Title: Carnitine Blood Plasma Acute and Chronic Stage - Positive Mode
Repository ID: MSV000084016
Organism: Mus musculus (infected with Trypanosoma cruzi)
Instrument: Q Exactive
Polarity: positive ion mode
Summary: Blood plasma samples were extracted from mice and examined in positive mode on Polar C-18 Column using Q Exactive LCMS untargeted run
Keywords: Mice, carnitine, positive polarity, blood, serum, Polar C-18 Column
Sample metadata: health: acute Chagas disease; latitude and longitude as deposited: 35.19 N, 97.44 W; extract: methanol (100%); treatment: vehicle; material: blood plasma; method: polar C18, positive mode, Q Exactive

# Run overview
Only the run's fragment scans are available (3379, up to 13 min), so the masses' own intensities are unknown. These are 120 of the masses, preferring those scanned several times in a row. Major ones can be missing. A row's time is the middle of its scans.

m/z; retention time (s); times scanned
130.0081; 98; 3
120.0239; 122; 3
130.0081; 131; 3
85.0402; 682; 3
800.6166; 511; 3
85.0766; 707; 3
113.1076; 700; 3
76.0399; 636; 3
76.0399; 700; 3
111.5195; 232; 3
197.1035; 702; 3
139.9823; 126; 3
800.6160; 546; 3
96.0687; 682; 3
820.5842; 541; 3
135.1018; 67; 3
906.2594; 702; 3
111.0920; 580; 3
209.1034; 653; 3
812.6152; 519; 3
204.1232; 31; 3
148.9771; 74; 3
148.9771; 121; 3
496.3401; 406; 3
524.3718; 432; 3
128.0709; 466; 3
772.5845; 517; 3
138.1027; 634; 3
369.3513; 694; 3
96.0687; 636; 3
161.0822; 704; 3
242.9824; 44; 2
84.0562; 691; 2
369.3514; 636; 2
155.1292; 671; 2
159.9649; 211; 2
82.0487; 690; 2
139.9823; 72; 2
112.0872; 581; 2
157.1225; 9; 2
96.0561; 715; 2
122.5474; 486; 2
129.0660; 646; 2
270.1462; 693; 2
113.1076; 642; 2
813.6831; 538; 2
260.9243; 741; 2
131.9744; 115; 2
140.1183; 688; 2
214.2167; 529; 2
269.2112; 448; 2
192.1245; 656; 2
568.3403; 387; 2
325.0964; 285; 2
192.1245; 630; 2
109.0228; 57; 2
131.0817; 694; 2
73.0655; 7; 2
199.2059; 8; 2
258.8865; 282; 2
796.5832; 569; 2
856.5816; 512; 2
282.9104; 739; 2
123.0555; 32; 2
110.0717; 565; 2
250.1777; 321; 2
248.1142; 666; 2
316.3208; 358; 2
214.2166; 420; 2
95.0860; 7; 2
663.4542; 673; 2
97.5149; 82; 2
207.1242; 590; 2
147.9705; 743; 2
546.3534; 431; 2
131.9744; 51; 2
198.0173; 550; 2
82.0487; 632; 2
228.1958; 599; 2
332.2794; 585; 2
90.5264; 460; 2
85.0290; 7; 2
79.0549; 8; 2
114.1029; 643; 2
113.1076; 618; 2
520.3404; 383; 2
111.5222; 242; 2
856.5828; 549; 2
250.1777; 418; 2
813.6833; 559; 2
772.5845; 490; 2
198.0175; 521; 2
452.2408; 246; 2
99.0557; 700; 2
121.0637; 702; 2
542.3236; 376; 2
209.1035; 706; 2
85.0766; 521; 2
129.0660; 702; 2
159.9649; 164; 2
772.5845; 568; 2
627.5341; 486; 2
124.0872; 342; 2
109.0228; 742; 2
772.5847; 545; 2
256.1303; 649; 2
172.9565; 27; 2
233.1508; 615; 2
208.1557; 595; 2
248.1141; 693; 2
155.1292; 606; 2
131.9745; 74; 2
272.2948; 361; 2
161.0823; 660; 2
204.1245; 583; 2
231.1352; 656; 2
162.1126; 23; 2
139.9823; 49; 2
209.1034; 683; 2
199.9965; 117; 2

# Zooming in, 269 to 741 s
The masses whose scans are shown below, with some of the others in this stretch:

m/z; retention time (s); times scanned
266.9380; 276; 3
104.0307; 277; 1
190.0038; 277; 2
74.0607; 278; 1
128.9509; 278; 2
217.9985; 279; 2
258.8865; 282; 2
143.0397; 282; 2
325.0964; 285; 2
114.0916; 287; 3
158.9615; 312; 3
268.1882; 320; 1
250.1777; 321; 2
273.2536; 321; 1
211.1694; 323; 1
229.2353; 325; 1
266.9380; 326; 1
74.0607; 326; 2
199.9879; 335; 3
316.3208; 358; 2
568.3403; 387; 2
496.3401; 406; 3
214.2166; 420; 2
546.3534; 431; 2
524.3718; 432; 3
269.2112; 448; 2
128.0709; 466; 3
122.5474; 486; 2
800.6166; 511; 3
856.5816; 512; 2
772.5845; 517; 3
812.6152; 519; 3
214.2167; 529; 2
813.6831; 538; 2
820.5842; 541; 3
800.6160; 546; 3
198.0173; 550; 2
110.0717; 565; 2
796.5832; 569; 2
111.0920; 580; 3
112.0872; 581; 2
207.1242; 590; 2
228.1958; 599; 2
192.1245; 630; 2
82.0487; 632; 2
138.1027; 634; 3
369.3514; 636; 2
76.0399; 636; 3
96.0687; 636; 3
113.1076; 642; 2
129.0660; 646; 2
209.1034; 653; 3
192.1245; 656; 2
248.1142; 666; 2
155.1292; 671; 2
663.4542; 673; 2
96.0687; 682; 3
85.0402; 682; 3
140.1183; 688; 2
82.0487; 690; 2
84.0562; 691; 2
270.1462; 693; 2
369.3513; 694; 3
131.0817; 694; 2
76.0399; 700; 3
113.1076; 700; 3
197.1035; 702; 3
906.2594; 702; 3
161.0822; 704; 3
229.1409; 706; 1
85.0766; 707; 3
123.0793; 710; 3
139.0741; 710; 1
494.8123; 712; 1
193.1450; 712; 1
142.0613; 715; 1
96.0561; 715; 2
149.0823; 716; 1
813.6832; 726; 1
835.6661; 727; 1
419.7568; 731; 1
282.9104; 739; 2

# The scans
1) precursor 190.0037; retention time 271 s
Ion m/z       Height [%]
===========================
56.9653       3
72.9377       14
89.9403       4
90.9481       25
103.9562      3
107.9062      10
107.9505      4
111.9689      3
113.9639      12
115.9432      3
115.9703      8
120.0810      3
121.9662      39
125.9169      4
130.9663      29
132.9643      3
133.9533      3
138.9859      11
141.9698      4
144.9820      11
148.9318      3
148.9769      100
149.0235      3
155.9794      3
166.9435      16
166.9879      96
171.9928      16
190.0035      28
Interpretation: Reads as inorganic or metal-containing ion. (p = 0.80)

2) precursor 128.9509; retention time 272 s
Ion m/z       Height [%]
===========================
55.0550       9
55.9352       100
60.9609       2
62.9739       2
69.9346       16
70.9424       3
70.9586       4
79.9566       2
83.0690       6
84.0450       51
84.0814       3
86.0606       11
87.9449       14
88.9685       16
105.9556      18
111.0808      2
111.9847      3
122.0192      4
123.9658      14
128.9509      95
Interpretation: Reads as inorganic or metal-containing ion. (p = 0.80)

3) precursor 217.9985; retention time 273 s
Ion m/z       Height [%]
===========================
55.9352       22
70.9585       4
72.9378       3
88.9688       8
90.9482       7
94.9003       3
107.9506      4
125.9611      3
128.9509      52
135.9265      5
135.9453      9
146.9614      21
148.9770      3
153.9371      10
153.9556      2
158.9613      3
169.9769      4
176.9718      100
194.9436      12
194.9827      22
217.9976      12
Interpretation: Reads as inorganic or metal-containing ion. (p = 0.80)

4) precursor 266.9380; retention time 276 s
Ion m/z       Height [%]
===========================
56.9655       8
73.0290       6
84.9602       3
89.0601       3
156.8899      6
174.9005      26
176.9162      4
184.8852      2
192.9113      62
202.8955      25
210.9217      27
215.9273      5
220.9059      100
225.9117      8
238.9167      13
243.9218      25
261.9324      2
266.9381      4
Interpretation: Reads as inorganic or metal-containing ion. (p = 0.80)

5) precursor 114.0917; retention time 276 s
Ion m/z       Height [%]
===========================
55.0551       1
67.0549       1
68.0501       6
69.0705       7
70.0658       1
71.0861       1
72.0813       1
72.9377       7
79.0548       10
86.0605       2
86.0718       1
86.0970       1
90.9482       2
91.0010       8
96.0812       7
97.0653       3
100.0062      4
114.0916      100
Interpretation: [M+H]+ of C6H11NO; best candidate, uncertain: Caprolactam, OC1=NCCCCC1. (p = 0.66).
Annotated peaks:
- 114.0916 C6H12NO+ precursor
- 97.0653 C6H9O+ (loss of NH3)
- 96.0812 C6H10N+ (loss of H2O)
- 86.0970 C5H12N+ (loss of CO)
- 86.0605 C4H8NO+ (loss of C2H4)
- 79.0548 C6H7+ (loss of H2O + NH3)
- 72.0813 C4H10N+ (loss of C2H2O)
- 71.0861 C5H11+ (loss of HNCO)
- 70.0658 C4H8N+ (loss of C2H4O)
- 69.0705 C5H9+ (loss of CH3NO)
- 68.0501 C4H6N+ (loss of C2H6O)
- 67.0549 C5H7+ (loss of CH5NO)
- 55.0551 C4H7+ (loss of C2H5NO)
Chance of each structure:
- Caprolactam, OC1=NCCCCC1 as [M+H]+: 0.66
- Aminocaproic acid, NCCCCCC(=O)O as [M+H-H2O]+: 0.04
- other: 0.30

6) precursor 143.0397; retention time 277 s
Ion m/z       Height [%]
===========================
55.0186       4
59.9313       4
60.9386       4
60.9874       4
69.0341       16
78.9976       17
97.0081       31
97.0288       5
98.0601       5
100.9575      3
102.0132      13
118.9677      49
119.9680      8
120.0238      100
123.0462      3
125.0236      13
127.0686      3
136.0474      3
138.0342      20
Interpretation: Fragments with one fitting formula: 69.0341 C4H5O+.

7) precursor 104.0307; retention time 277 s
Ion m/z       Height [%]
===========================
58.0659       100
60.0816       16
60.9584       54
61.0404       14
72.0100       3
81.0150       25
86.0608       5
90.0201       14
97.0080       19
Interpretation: Not annotated.

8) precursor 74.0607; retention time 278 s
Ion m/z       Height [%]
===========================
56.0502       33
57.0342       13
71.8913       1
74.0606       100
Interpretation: Best ion formula, uncertain: C3H8NO+. (p = 0.61).
Annotated peaks:
- 74.0606 C3H8NO+ precursor
- 57.0342 C3H5O+ (loss of NH3)
- 56.0502 C3H6N+ (loss of H2O)
Chance of each structure for C3H7NO [M+H]+:
- 2-aminoprop-2-en-1-ol, C=C(N)CO: 0.05
- Propanamide, CCC(N)=O: 0.04
- N-Methylacetamide, CNC(C)=O: 0.03
- other: 0.88

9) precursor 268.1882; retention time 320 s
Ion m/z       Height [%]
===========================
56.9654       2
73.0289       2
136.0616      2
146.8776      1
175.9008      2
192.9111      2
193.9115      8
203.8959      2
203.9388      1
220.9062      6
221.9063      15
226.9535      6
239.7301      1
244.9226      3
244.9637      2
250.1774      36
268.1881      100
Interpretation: Neutral losses: H2O to 250.1774. Fragments with one fitting formula: 73.0289 C3H5O2+.

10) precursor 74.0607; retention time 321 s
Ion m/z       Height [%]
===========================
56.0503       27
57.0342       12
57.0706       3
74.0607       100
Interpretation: Best ion formula, uncertain: C3H8NO+. (p = 0.89).
Annotated peaks:
- 74.0607 C3H8NO+ precursor
- 57.0342 C3H5O+ (loss of NH3)
- 56.0503 C3H6N+ (loss of H2O)
Chance of each structure for C3H7NO [M+H]+:
- 2-aminoprop-2-en-1-ol, C=C(N)CO: 0.15
- N-Methylacetamide, CNC(C)=O: 0.11
- Propanamide, CCC(N)=O: 0.09
- 3-aminoprop-2-en-1-ol, NC=CCO: 0.08
- Aminoacetone, CC(=O)CN: 0.07
- other: 0.50

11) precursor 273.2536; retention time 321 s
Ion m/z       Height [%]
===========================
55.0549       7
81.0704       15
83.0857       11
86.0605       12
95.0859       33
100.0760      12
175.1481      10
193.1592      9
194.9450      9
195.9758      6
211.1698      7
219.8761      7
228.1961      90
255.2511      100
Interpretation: Neutral losses: C2H7N to 228.1961. Fragments with one fitting formula: 100.0760 C5H10NO+, 86.0605 C4H8NO+, 83.0857 C6H11+, 55.0549 C4H7+.

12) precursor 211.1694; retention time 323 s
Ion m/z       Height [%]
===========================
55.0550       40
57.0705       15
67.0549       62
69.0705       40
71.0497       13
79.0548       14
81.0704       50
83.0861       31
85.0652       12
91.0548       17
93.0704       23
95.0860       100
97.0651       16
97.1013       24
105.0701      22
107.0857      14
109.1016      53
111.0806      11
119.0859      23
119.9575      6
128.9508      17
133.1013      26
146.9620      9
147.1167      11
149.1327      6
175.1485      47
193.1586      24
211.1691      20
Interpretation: Probably FA 13:1;O, C13H24O3, as [M+H-H2O]+. (p = 0.74).
Annotated peaks:
- 211.1691 C13H23O2+ precursor
- 193.1586 C13H21O+ (loss of H2O)
- 175.1485 C13H19+ (loss of 2 H2O)
- 149.1327 C11H17+ (loss of C2H6O2)
- 147.1167 C11H15+
- 133.1013 C10H13+
- 111.0806 C7H11O+
- 109.1016 C8H13+
- 107.0857 C8H11+
- 105.0701 C8H9+
- 97.1013 C7H13+
- 97.0651 C6H9O+
- 95.0860 C7H11+
- 93.0704 C7H9+
- 91.0548 C7H7+
- 85.0652 C5H9O+
- 83.0861 C6H11+
- 81.0704 C6H9+
- 79.0548 C6H7+
- 71.0497 C4H7O+
- 69.0705 C5H9+
- 67.0549 C5H7+
- 57.0705 C4H9+
- 55.0550 C4H7+

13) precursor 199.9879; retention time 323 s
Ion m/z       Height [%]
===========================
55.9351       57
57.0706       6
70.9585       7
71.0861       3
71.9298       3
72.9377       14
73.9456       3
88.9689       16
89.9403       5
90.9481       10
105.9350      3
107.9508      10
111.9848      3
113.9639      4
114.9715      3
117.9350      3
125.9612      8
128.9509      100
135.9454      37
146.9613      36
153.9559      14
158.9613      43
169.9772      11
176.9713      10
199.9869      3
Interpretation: Reads as inorganic or metal-containing ion. (p = 0.80)

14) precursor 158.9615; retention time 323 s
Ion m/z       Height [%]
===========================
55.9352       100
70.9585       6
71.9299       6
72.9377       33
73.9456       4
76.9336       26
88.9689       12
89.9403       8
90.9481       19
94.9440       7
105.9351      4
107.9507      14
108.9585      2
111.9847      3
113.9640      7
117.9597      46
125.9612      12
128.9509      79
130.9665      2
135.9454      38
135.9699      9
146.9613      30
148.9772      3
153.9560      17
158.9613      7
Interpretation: Reads as salt cluster ion. (p = 0.80)

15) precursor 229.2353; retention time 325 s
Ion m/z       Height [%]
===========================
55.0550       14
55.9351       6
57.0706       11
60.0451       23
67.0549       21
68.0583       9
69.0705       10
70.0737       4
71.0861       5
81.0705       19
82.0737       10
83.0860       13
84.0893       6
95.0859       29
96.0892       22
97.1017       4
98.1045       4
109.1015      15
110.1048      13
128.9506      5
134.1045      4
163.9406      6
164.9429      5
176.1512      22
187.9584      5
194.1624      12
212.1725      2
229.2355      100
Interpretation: Likely formula C14H29NO ([M+H]+, ion C14H30NO+). What was isolated is the M+1 isotope of that ion. (p = 0.90)

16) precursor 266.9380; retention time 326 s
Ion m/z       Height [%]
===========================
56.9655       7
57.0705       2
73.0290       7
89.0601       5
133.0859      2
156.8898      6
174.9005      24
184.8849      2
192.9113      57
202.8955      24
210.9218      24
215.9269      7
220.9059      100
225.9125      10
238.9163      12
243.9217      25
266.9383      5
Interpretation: Reads as inorganic or metal-containing ion. (p = 0.80)

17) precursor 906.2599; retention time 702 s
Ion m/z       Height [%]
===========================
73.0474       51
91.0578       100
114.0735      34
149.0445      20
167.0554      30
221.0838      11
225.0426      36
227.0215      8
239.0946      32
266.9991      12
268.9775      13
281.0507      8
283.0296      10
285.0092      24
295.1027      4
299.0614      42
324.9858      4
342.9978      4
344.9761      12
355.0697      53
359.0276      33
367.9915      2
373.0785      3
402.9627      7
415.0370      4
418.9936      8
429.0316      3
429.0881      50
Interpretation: Reads as siloxane background ion. (p = 0.95)

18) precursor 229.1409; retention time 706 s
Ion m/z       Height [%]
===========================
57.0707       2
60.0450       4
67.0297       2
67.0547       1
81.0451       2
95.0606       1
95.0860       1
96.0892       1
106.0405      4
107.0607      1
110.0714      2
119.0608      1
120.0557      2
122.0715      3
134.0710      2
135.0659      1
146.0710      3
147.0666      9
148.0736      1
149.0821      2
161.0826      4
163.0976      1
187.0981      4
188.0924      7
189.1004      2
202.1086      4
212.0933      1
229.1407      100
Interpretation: Best ion formula, uncertain: C10H22NaO4+. This spectrum alone may not be enough to confirm it.

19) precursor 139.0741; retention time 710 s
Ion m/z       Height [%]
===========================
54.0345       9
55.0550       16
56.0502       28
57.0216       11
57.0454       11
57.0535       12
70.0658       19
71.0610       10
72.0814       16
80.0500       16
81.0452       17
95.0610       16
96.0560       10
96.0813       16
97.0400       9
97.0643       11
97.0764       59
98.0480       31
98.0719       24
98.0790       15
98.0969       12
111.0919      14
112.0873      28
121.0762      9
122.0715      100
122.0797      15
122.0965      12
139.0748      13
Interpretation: Neutral losses: C2H2O to 97.0643. Fragments with one fitting formula: 122.0715 C6H8N3+, 97.0764 C5H9N2+, 97.0400 C4H5N2O+, 96.0560 C4H6N3+, 95.0610 C5H7N2+, 81.0452 C4H5N2+, 80.0500 C5H6N+, 72.0814 C4H10N+, 71.0610 C3H7N2+, 70.0658 C4H8N+, 55.0550 C4H7+. Commonly read as 70.0658 (proline immonium), though other structures fit.

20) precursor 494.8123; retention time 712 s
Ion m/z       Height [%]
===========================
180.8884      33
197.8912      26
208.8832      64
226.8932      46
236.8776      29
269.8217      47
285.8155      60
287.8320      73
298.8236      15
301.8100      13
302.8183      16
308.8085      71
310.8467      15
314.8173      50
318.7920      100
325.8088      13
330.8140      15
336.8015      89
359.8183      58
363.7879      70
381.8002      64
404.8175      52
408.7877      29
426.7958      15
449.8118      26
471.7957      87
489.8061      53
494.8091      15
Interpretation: Reads as inorganic or metal-containing ion. (p = 0.80)

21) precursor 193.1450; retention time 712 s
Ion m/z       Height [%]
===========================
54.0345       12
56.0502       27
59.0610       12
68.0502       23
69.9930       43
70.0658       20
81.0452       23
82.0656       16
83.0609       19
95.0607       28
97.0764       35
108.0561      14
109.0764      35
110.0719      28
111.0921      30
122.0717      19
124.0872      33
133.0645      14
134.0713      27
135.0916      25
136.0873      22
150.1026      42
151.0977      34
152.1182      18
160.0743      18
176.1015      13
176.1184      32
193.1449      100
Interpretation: Best ion formula, uncertain: C10H17N4+. (p = 0.81).
Annotated peaks:
- 193.1449 C10H17N4+ precursor
- 176.1184 C10H14N3+ (loss of NH3)
- 152.1182 C8H14N3+ (loss of C2H3N)
- 151.0977 C7H11N4+ (loss of C3H6)
- 150.1026 C8H12N3+ (loss of C2H5N)
- 136.0873 C7H10N3+ (loss of C3H7N)
- 135.0916 C8H11N2+ (loss of C2H6N2)
- 134.0713 C7H8N3+ (loss of C3H9N)
- 133.0645 C7H7N3+•
- 124.0872 C6H10N3+ (loss of C4H7N)
- 122.0717 C6H8N3+ (loss of C4H9N)
- 111.0921 C6H11N2+ (loss of C4H6N2)
- 110.0719 C5H8N3+ (loss of C5H9N)
- 109.0764 C6H9N2+ (loss of C4H8N2)
- 108.0561 C5H6N3+ (loss of C5H11N)
- 97.0764 C5H9N2+ (loss of C5H8N2)
- 95.0607 C5H7N2+ (loss of C5H10N2)
- 83.0609 C4H7N2+
- 82.0656 C5H8N+
- 81.0452 C4H5N2+
- 70.0658 C4H8N+
- 68.0502 C4H6N+
- 59.0610 C2H7N2+
- 56.0502 C3H6N+
- 54.0345 C3H4N+

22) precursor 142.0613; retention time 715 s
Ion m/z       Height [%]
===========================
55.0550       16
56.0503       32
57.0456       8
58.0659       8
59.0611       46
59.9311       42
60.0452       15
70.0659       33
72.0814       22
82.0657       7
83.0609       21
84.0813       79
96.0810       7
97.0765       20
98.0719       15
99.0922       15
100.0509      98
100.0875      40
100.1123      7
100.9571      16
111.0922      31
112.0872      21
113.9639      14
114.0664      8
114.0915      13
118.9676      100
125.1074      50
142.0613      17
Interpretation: Likely formula C5H7N3O2 ([M+H]+, ion C5H8N3O2+).

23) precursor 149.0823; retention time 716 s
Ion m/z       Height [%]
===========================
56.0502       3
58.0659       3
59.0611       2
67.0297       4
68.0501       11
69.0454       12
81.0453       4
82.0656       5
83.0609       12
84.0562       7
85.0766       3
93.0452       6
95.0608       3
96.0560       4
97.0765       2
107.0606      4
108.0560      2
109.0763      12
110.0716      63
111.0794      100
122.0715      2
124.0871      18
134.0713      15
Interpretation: Best ion formula, uncertain: C7H9N4+.

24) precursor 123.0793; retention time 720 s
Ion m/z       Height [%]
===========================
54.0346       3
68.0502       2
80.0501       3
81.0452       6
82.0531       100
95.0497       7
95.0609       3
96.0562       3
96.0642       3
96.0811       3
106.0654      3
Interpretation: Fragments with one fitting formula: 95.0497 C6H7O+, 81.0452 C4H5N2+.

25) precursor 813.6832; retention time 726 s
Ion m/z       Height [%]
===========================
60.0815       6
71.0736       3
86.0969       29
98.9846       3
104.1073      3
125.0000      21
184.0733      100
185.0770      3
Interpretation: sphingomyelin; SM 42:2;O2; C47H93N2O6P; [M+H]+.
Annotated peaks:
- 184.0733 C5H15NO4P+
- 125.0000 C2H6O4P+
- 86.0969 C5H12N+
- 60.0815 C3H10N+

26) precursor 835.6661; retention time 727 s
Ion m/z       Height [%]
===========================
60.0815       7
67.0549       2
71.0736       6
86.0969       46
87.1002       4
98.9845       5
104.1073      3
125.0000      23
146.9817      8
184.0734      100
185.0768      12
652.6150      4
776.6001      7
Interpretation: Appears at about the same time as scan 25, and the two masses fit one molecule, C47H93N2O6P, as [M+H]+ there and [M+Na]+ here. The ion is then C47H93N2NaO6P+.
Annotated peaks:
- 146.9817 C2H5NaO4P+
- 86.0969 C5H12N+
- 60.0815 C3H10N+

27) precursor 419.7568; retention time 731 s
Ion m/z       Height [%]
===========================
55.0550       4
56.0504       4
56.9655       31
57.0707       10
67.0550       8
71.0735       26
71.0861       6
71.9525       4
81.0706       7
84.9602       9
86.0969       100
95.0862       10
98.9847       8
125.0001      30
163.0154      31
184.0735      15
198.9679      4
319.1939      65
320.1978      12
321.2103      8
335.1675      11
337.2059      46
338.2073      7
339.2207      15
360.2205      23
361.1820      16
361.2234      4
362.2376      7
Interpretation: Fragments with one fitting formula: 95.0862 C7H11+, 86.0969 C5H12N+, 81.0706 C6H9+, 71.0861 C5H11+, 67.0550 C5H7+, 57.0707 C4H9+.

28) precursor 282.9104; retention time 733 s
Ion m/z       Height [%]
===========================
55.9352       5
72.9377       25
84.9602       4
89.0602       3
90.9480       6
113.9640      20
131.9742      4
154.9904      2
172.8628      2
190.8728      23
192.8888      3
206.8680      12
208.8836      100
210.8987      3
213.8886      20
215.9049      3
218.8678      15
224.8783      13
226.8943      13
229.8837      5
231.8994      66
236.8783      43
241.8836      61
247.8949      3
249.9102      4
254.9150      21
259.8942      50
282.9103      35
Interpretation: Reads as inorganic or metal-containing ion. (p = 0.80)

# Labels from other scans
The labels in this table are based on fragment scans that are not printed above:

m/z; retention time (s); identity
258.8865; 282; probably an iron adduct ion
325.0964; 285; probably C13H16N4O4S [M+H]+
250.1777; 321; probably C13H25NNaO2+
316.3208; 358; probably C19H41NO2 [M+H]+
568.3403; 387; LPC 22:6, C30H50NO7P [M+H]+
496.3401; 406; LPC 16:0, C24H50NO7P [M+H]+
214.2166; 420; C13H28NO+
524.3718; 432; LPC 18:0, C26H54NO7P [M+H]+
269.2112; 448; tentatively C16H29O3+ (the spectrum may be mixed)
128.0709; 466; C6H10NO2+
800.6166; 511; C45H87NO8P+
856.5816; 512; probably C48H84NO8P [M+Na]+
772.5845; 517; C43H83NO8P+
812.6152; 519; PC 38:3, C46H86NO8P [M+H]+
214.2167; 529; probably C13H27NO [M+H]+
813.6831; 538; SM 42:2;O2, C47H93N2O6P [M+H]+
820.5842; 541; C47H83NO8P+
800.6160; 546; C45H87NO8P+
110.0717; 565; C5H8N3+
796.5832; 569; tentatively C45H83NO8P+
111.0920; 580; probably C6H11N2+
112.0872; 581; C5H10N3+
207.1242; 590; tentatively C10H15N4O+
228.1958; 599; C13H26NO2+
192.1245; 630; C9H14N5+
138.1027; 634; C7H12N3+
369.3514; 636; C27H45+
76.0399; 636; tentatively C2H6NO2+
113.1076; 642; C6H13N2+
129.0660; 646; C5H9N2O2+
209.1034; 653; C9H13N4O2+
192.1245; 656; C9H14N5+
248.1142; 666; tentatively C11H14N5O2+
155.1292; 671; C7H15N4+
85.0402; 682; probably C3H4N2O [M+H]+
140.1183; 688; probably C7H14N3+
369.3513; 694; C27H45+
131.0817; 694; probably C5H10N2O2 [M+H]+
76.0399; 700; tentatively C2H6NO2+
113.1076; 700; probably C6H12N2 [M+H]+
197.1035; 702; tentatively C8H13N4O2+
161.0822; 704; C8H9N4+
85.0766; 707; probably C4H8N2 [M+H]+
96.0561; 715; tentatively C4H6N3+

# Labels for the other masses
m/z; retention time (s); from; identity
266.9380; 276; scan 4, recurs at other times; probably an inorganic or metal-containing ion (perhaps background, or a peak's tail)
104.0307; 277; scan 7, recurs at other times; unknown (perhaps background, or a peak's tail)
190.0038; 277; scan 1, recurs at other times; probably an inorganic or metal-containing ion (perhaps background, or a peak's tail)
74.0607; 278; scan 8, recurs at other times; tentatively C3H8NO+ (perhaps background, or a peak's tail)
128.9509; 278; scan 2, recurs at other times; probably an inorganic or metal-containing ion (perhaps background, or a peak's tail)
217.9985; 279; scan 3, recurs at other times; probably an inorganic or metal-containing ion (perhaps background, or a peak's tail)
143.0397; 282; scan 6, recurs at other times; unknown (perhaps background, or a peak's tail)
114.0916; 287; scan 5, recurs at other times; tentatively Caprolactam, C6H11NO [M+H]+, usually a lab contaminant (perhaps background, or a peak's tail)
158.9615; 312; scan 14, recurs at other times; probably a salt cluster ion (perhaps background, or a peak's tail)
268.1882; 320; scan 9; unknown
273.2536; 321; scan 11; unknown
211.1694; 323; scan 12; likely FA 13:1;O, C13H24O3 [M+H-H2O]+
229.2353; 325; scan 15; perhaps an isotope peak of C14H30NO+
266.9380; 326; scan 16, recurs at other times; probably an inorganic or metal-containing ion (perhaps background, or a peak's tail)
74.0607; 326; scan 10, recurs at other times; tentatively C3H8NO+ (perhaps background, or a peak's tail)
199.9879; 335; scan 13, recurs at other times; probably an inorganic or metal-containing ion (perhaps background, or a peak's tail)
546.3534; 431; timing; probably [M+Na]+ of the molecule that gives 524.3718 (LPC 18:0)
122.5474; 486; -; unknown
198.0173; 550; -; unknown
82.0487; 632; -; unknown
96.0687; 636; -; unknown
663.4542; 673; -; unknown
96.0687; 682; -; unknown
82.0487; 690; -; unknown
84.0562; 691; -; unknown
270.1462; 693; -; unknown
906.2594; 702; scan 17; probably a siloxane background ion
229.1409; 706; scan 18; tentatively C10H22NaO4+
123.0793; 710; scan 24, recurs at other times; unknown (perhaps background, or a peak's tail)
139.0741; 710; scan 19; unknown
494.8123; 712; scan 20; probably an inorganic or metal-containing ion
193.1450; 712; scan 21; tentatively C10H17N4+
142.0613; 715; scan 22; probably C5H7N3O2 [M+H]+
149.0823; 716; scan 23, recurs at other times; tentatively C7H9N4+ (perhaps background, or a peak's tail)
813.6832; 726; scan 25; SM 42:2;O2, C47H93N2O6P [M+H]+
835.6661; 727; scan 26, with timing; probably [M+Na]+ of the molecule that gives 813.6832 (SM 42:2;O2)
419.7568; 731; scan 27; unknown
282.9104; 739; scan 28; probably an inorganic or metal-containing ion

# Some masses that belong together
- At 432 s, 2 masses probably come from one molecule, LPC 18:0 (C26H54NO7P): 524.3718 [M+H]+ and 546.3534 [M+Na]+.
- At 726 s, 2 masses probably come from one molecule, SM 42:2;O2 (C47H93N2O6P): 813.6832 [M+H]+ and 835.6661 [M+Na]+.